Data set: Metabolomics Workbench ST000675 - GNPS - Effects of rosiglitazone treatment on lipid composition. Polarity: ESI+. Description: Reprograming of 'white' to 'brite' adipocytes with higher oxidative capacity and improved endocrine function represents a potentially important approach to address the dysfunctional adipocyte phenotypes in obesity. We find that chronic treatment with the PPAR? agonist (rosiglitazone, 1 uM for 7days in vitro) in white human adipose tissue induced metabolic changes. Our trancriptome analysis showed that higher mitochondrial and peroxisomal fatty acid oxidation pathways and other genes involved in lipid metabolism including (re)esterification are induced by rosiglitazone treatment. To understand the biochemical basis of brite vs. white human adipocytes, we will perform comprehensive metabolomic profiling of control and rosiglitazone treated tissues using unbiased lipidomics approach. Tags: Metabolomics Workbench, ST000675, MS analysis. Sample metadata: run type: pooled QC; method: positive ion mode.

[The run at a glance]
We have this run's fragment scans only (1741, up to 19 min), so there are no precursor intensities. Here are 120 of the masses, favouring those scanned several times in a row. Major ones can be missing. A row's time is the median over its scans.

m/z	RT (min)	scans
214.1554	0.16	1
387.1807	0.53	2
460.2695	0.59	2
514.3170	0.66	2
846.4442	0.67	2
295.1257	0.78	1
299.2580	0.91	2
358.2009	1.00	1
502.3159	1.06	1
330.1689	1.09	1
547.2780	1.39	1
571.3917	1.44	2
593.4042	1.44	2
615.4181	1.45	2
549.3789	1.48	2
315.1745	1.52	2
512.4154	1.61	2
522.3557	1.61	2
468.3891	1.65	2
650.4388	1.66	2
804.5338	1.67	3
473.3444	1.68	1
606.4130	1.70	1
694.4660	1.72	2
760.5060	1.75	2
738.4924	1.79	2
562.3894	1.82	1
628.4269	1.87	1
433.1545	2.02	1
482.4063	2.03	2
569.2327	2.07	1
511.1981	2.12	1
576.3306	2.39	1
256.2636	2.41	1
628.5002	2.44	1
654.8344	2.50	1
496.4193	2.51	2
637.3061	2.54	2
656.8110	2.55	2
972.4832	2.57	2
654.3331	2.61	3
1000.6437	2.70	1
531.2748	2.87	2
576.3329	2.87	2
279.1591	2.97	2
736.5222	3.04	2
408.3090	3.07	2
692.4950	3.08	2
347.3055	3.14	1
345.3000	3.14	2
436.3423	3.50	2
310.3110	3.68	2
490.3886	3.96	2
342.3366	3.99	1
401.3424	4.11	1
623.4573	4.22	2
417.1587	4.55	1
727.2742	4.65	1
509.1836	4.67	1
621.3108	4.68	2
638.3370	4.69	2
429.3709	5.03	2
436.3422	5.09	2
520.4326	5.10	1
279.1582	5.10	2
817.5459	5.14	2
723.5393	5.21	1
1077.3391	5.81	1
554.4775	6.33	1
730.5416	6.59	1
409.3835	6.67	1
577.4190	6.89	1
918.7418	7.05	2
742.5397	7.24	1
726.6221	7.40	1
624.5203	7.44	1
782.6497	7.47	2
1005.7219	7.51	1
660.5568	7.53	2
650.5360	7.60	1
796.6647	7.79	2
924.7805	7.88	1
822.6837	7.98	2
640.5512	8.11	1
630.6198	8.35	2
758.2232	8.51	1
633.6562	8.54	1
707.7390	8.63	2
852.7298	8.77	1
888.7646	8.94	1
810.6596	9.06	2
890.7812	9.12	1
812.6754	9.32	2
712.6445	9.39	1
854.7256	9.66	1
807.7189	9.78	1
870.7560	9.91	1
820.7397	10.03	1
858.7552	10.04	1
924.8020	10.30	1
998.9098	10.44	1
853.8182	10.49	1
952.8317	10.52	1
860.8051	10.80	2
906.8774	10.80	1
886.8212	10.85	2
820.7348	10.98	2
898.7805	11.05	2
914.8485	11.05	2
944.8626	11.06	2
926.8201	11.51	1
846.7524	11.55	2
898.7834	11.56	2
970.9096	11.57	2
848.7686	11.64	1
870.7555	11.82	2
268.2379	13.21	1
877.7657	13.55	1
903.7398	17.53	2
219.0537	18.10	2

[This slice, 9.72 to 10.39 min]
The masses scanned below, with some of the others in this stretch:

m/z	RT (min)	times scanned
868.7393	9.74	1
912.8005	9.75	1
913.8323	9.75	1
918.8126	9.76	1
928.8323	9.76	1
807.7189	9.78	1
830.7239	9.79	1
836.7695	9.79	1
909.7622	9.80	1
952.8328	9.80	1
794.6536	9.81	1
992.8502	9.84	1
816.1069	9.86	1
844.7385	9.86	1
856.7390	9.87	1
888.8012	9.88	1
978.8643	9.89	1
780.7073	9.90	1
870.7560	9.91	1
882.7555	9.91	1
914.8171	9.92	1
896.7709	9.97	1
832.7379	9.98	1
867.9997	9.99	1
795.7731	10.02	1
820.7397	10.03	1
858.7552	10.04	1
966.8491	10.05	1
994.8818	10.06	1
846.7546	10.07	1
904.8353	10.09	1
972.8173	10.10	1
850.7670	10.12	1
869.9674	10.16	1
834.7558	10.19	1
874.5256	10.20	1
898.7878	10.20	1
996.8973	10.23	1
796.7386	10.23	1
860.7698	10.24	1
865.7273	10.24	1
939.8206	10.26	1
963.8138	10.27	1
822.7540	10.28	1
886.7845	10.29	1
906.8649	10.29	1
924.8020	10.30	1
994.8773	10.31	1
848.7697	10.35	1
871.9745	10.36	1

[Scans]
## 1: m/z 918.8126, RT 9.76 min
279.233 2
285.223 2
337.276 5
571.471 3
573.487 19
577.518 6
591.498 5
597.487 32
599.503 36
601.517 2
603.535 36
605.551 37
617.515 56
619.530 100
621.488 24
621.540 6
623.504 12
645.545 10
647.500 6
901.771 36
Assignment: Tentative composition C57H108NO7+.
Fragment ions: 337.276 C21H37O3+ | 573.487 C37H65O4+ | 577.518 C37H69O4+ | 591.498 C37H67O5+ | 603.535 C39H71O4+ | 605.551 C39H73O4+ | 617.515 C39H69O5+ | 619.530 C39H71O5+ | 645.545 C41H73O5+

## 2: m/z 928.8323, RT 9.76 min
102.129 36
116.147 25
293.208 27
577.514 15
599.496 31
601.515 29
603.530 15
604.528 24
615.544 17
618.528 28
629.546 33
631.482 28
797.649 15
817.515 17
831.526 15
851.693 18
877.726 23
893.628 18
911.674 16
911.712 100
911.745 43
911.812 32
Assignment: Ion formula C59H110NO6+; adduct and structure open.

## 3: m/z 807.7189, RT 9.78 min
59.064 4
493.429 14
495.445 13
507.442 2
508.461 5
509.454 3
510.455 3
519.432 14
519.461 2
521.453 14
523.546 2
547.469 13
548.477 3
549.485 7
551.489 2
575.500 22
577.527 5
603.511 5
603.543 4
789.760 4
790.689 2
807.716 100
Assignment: Tentative composition C49H95N2O6+. Another ion of the same compound would help confirm this. (p = 0.54).
Fragment ions: 493.429 C31H57O4+ | 495.445 C31H59O4+ | 509.454 C32H61O4+ | 510.455 C31H60NO4+ | 519.432 C32H57NO4+• | 519.461 C30H63O6+ | 521.453 C28H61N2O6+ | 523.546 C35H71O2+ | 547.469 C30H63N2O6+ | 549.485 C30H65N2O6+ | 575.500 C32H67N2O6+ | 790.689 C49H92NO6+ (NH3 lost) | 807.716 C49H95N2O6+ (precursor)

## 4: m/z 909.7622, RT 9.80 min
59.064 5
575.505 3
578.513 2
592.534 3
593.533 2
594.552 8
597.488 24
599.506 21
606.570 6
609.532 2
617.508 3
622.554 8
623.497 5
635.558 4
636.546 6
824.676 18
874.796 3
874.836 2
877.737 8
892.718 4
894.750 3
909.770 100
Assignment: Tentative composition C57H101N2O6+. Another ion of the same compound would help confirm this. (p = 0.65).
Fragment ions: 578.513 C36H68NO4+ | 593.533 C41H69O2+ | 594.552 C40H70N2O+• | 599.506 C39H67O4+ | 623.497 C36H67N2O6+ | 635.558 C40H75O5+ | 824.676 C52H90NO6+ (C5H11N lost) | 877.737 C56H97N2O5+ (CH4O lost) | 909.770 C57H101N2O6+ (precursor)

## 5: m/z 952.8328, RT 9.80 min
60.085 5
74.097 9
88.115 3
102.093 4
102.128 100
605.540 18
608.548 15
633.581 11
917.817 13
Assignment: Tentative composition C61H110NO6+. (p = 0.81).
Fragment ions: 605.540 C38H71NO4+• | 633.581 C41H77O4+ | 917.817 C61H107NO4+•

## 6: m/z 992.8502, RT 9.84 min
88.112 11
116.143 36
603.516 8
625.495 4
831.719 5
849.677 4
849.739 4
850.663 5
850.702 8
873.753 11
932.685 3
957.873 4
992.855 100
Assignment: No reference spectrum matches. Formula: undetermined. Small ions: 116.143 C7H18N+, 88.112 C5H14N+.

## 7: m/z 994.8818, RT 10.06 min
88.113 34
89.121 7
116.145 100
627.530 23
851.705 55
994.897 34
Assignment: Tentative composition C64H116NO6+. A better scan would help confirm this.

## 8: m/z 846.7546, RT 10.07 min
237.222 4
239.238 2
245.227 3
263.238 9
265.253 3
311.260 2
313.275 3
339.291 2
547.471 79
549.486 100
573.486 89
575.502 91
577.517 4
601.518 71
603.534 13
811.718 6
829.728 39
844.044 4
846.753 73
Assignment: triacylglycerol; TG 50:3; C53H96O6; [M+NH4]+.
Fragment ions: 263.238 C18H31O+ | 547.471 C35H63O4+ | 549.486 C35H65O4+ | 573.486 C37H65O4+ | 575.502 C37H67O4+ | 601.518 C39H69O4+ | 603.534 C39H71O4+ | 811.718 C53H95O5+ (H2O + NH3 lost) | 829.728 C53H97O6+ (NH3 lost) | 846.753 C53H100NO6+ (precursor)

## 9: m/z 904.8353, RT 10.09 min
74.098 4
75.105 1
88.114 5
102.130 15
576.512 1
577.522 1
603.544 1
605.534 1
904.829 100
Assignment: Tentative composition C57H110NO6+. A better scan would help confirm this.

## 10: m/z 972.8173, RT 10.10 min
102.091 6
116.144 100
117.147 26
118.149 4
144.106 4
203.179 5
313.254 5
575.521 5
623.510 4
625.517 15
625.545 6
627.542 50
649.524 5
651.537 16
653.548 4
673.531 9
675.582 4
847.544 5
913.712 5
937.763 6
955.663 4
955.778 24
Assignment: Tentative composition C58H111NNaO8+. Another ion of the same compound would help confirm this. (p = 0.64).
Fragment ions: 102.091 C5H12NO+ | 116.144 C7H18N+ | 313.254 C22H33O+ | 625.517 C39H70NaO4+ | 625.545 C38H73O6+ | 653.548 C41H74NaO4+

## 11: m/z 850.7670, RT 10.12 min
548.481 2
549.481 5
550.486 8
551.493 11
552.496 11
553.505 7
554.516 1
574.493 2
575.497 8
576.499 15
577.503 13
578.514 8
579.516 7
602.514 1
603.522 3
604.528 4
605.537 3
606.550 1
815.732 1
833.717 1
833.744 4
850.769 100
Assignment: Formula only (level 4): ion C56H100NO4+; adduct uncertain.
Fragment ions: 550.486 C34H64NO4+ | 552.496 C34H66NO4+ | 554.516 C34H68NO4+ | 574.493 C37H66O4+• | 576.499 C36H66NO4+ | 577.503 C40H65O2+ | 578.514 C36H68NO4+ | 579.516 C40H67O2+ | 603.522 C38H69NO4+• | 604.528 C38H70NO4+ | 605.537 C38H71NO4+• | 606.550 C38H72NO4+ | 815.732 C56H95O3+ (H2O + NH3 lost) | 833.744 C56H97O4+ (NH3 lost) | 850.769 C56H100NO4+ (precursor)

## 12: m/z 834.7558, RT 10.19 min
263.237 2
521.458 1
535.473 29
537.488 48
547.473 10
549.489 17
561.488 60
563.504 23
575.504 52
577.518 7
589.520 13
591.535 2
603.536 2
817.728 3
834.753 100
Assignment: triacylglycerol; TG 49:2; C52H96O6; [M+NH4]+.
Fragment ions: 535.473 C34H63O4+ | 537.488 C34H65O4+ | 547.473 C35H63O4+ | 549.489 C35H65O4+ | 561.488 C36H65O4+ | 563.504 C36H67O4+ | 575.504 C37H67O4+ | 577.518 C37H69O4+ | 589.520 C38H69O4+ | 603.536 C39H71O4+ | 817.728 C52H97O6+ (NH3 lost) | 834.753 C52H100NO6+ (precursor)

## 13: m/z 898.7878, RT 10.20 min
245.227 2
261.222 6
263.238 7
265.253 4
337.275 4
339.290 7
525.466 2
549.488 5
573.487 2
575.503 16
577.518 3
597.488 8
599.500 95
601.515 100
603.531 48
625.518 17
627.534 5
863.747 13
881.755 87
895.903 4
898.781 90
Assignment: Level 3: TG 54:5 | C57H100O6 | [M+NH4]+.
Fragment ions: 261.222 C18H29O+ | 263.238 C18H31O+ | 337.275 C21H37O3+ | 339.290 C21H39O3+ | 549.488 C35H65O4+ | 575.503 C37H67O4+ | 597.488 C39H65O4+ | 599.500 C39H67O4+ | 625.518 C41H69O4+ | 627.534 C41H71O4+ | 863.747 C57H99O5+ (H2O + NH3 lost) | 881.755 C57H101O6+ (NH3 lost) | 898.781 C57H104NO6+ (precursor)

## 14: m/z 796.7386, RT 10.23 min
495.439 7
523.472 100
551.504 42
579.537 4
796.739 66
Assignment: triacylglycerol; TG 46:0; C49H94O6; [M+NH4]+. Only the total of carbons and double bonds is known.
Fragment ions: 495.439 C31H59O4+ | 523.472 C33H63O4+ | 551.504 C35H67O4+ | 796.739 C49H98NO6+ (precursor)

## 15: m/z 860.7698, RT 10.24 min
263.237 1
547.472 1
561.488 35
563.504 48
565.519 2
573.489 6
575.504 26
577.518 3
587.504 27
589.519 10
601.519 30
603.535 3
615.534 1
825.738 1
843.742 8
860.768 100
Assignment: Level 3: TG 51:3 | C54H98O6 | [M+NH4]+.
Fragment ions: 561.488 C36H65O4+ | 563.504 C36H67O4+ | 565.519 C36H69O4+ | 573.489 C37H65O4+ | 575.504 C37H67O4+ | 577.518 C37H69O4+ | 587.504 C38H67O4+ | 589.519 C38H69O4+ | 601.519 C39H69O4+ | 603.535 C39H71O4+ | 843.742 C54H99O6+ (NH3 lost) | 860.768 C54H102NO6+ (precursor)

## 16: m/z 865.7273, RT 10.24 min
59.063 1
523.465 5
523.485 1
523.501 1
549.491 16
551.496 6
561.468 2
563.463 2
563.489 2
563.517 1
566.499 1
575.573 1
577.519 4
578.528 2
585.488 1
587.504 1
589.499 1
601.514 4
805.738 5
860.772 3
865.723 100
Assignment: Appears at about the same time as scan 15, and together they fit one molecule, C54H98O6, as [M+NH4]+ there and [M+Na]+ here. That would make the ion C54H98NaO6+.
Fragment ions: 561.468 C37H62NaO2+ | 563.463 C33H64NaO5+ | 589.499 C39H66NaO2+ | 601.514 C37H70NaO4+ | 865.723 C54H98NaO6+ (precursor)

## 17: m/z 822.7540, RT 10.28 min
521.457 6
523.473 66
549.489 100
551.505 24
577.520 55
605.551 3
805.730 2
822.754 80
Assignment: triacylglycerol; TG 48:1; C51H96O6; [M+NH4]+.
Fragment ions: 521.457 C33H61O4+ | 523.473 C33H63O4+ | 549.489 C35H65O4+ | 551.505 C35H67O4+ | 577.520 C37H69O4+ | 822.754 C51H100NO6+ (precursor)

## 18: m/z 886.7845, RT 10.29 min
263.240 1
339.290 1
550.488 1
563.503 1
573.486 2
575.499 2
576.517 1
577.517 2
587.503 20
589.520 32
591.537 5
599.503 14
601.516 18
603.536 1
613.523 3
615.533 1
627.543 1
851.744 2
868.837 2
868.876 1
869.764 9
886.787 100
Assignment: Lipid: TG 53:4 (C56H100O6, [M+NH4]+).
Fragment ions: 339.290 C21H39O3+ | 573.486 C37H65O4+ | 577.517 C37H69O4+ | 587.503 C38H67O4+ | 589.520 C38H69O4+ | 591.537 C38H71O4+ | 599.503 C39H67O4+ | 601.516 C39H69O4+ | 603.536 C39H71O4+ | 613.523 C40H69O4+ | 615.533 C40H71O4+ | 869.764 C56H101O6+ (NH3 lost) | 886.787 C56H104NO6+ (precursor)

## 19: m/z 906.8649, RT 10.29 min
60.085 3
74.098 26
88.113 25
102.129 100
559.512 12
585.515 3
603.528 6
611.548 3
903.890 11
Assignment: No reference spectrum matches. Formula: undetermined. Small ions: 102.129 C6H16N+, 88.113 C5H14N+, 74.098 C4H12N+.

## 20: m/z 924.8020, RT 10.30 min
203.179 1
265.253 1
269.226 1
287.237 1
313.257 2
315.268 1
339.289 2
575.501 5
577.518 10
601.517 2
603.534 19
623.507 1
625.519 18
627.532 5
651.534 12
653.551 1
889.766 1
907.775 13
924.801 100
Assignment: [M+NH4]+ of TG 56:6, C59H102O6 (rule-based lipid annotation).
Fragment ions: 269.226 C20H29+ | 287.237 C20H31O+ | 339.289 C21H39O3+ | 575.501 C37H67O4+ | 577.518 C37H69O4+ | 601.517 C39H69O4+ | 603.534 C39H71O4+ | 625.519 C41H69O4+ | 627.532 C41H71O4+ | 651.534 C43H71O4+ | 889.766 C59H101O5+ (H2O + NH3 lost) | 907.775 C59H103O6+ (NH3 lost) | 924.801 C59H106NO6+ (precursor)

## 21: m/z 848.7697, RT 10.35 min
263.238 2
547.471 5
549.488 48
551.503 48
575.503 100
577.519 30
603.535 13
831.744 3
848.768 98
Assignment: triacylglycerol; TG 50:2; C53H98O6; [M+NH4]+.
Fragment ions: 547.471 C35H63O4+ | 549.488 C35H65O4+ | 551.503 C35H67O4+ | 575.503 C37H67O4+ | 577.519 C37H69O4+ | 603.535 C39H71O4+ | 848.768 C53H102NO6+ (precursor)

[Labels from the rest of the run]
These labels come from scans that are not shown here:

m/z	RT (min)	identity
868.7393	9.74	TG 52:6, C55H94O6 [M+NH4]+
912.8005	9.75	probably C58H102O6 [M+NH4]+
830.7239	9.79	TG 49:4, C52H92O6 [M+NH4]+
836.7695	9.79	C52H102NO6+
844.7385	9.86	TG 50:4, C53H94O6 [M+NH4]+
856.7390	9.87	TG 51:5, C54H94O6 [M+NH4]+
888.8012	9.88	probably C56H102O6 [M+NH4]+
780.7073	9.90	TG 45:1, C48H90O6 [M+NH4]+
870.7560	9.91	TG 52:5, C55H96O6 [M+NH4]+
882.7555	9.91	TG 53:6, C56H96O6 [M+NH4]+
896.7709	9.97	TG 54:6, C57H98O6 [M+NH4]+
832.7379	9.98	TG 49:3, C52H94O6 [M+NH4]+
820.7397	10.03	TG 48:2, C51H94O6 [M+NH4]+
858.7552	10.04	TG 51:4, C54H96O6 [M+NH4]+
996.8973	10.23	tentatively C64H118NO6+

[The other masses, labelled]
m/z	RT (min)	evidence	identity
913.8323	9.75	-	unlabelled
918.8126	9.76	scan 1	tentatively C57H108NO7+
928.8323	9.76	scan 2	probably C59H110NO6+
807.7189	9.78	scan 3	tentatively C49H95N2O6+
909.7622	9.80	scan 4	tentatively C57H101N2O6+
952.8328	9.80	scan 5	tentatively C61H110NO6+
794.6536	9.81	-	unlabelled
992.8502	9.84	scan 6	unlabelled
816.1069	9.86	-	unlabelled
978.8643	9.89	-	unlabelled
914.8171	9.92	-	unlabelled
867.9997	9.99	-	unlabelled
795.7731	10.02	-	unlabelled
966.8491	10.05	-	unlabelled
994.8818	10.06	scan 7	tentatively C64H116NO6+
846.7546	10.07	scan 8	TG 50:3, C53H96O6 [M+NH4]+
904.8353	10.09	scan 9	tentatively C57H110NO6+
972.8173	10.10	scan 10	tentatively C58H111NNaO8+
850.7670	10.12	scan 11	C56H100NO4+
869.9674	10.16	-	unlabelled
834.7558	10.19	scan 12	TG 49:2, C52H96O6 [M+NH4]+
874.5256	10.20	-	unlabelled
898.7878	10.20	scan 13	TG 54:5, C57H100O6 [M+NH4]+
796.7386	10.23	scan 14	TG 46:0, C49H94O6 [M+NH4]+
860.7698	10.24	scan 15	TG 51:3, C54H98O6 [M+NH4]+
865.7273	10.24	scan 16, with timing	probably [M+Na]+ of the molecule that gives 860.7698 (TG 51:3)
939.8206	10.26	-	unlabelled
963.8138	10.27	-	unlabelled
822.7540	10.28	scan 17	TG 48:1, C51H96O6 [M+NH4]+
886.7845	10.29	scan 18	TG 53:4, C56H100O6 [M+NH4]+
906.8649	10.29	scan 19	unlabelled
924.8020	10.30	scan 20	TG 56:6, C59H102O6 [M+NH4]+
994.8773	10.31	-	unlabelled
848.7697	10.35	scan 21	TG 50:2, C53H98O6 [M+NH4]+
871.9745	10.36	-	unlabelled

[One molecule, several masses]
- At 10.24 min, 2 masses probably come from one molecule, TG 51:3 (C54H98O6): 860.7698 [M+NH4]+ and 865.7273 [M+Na]+.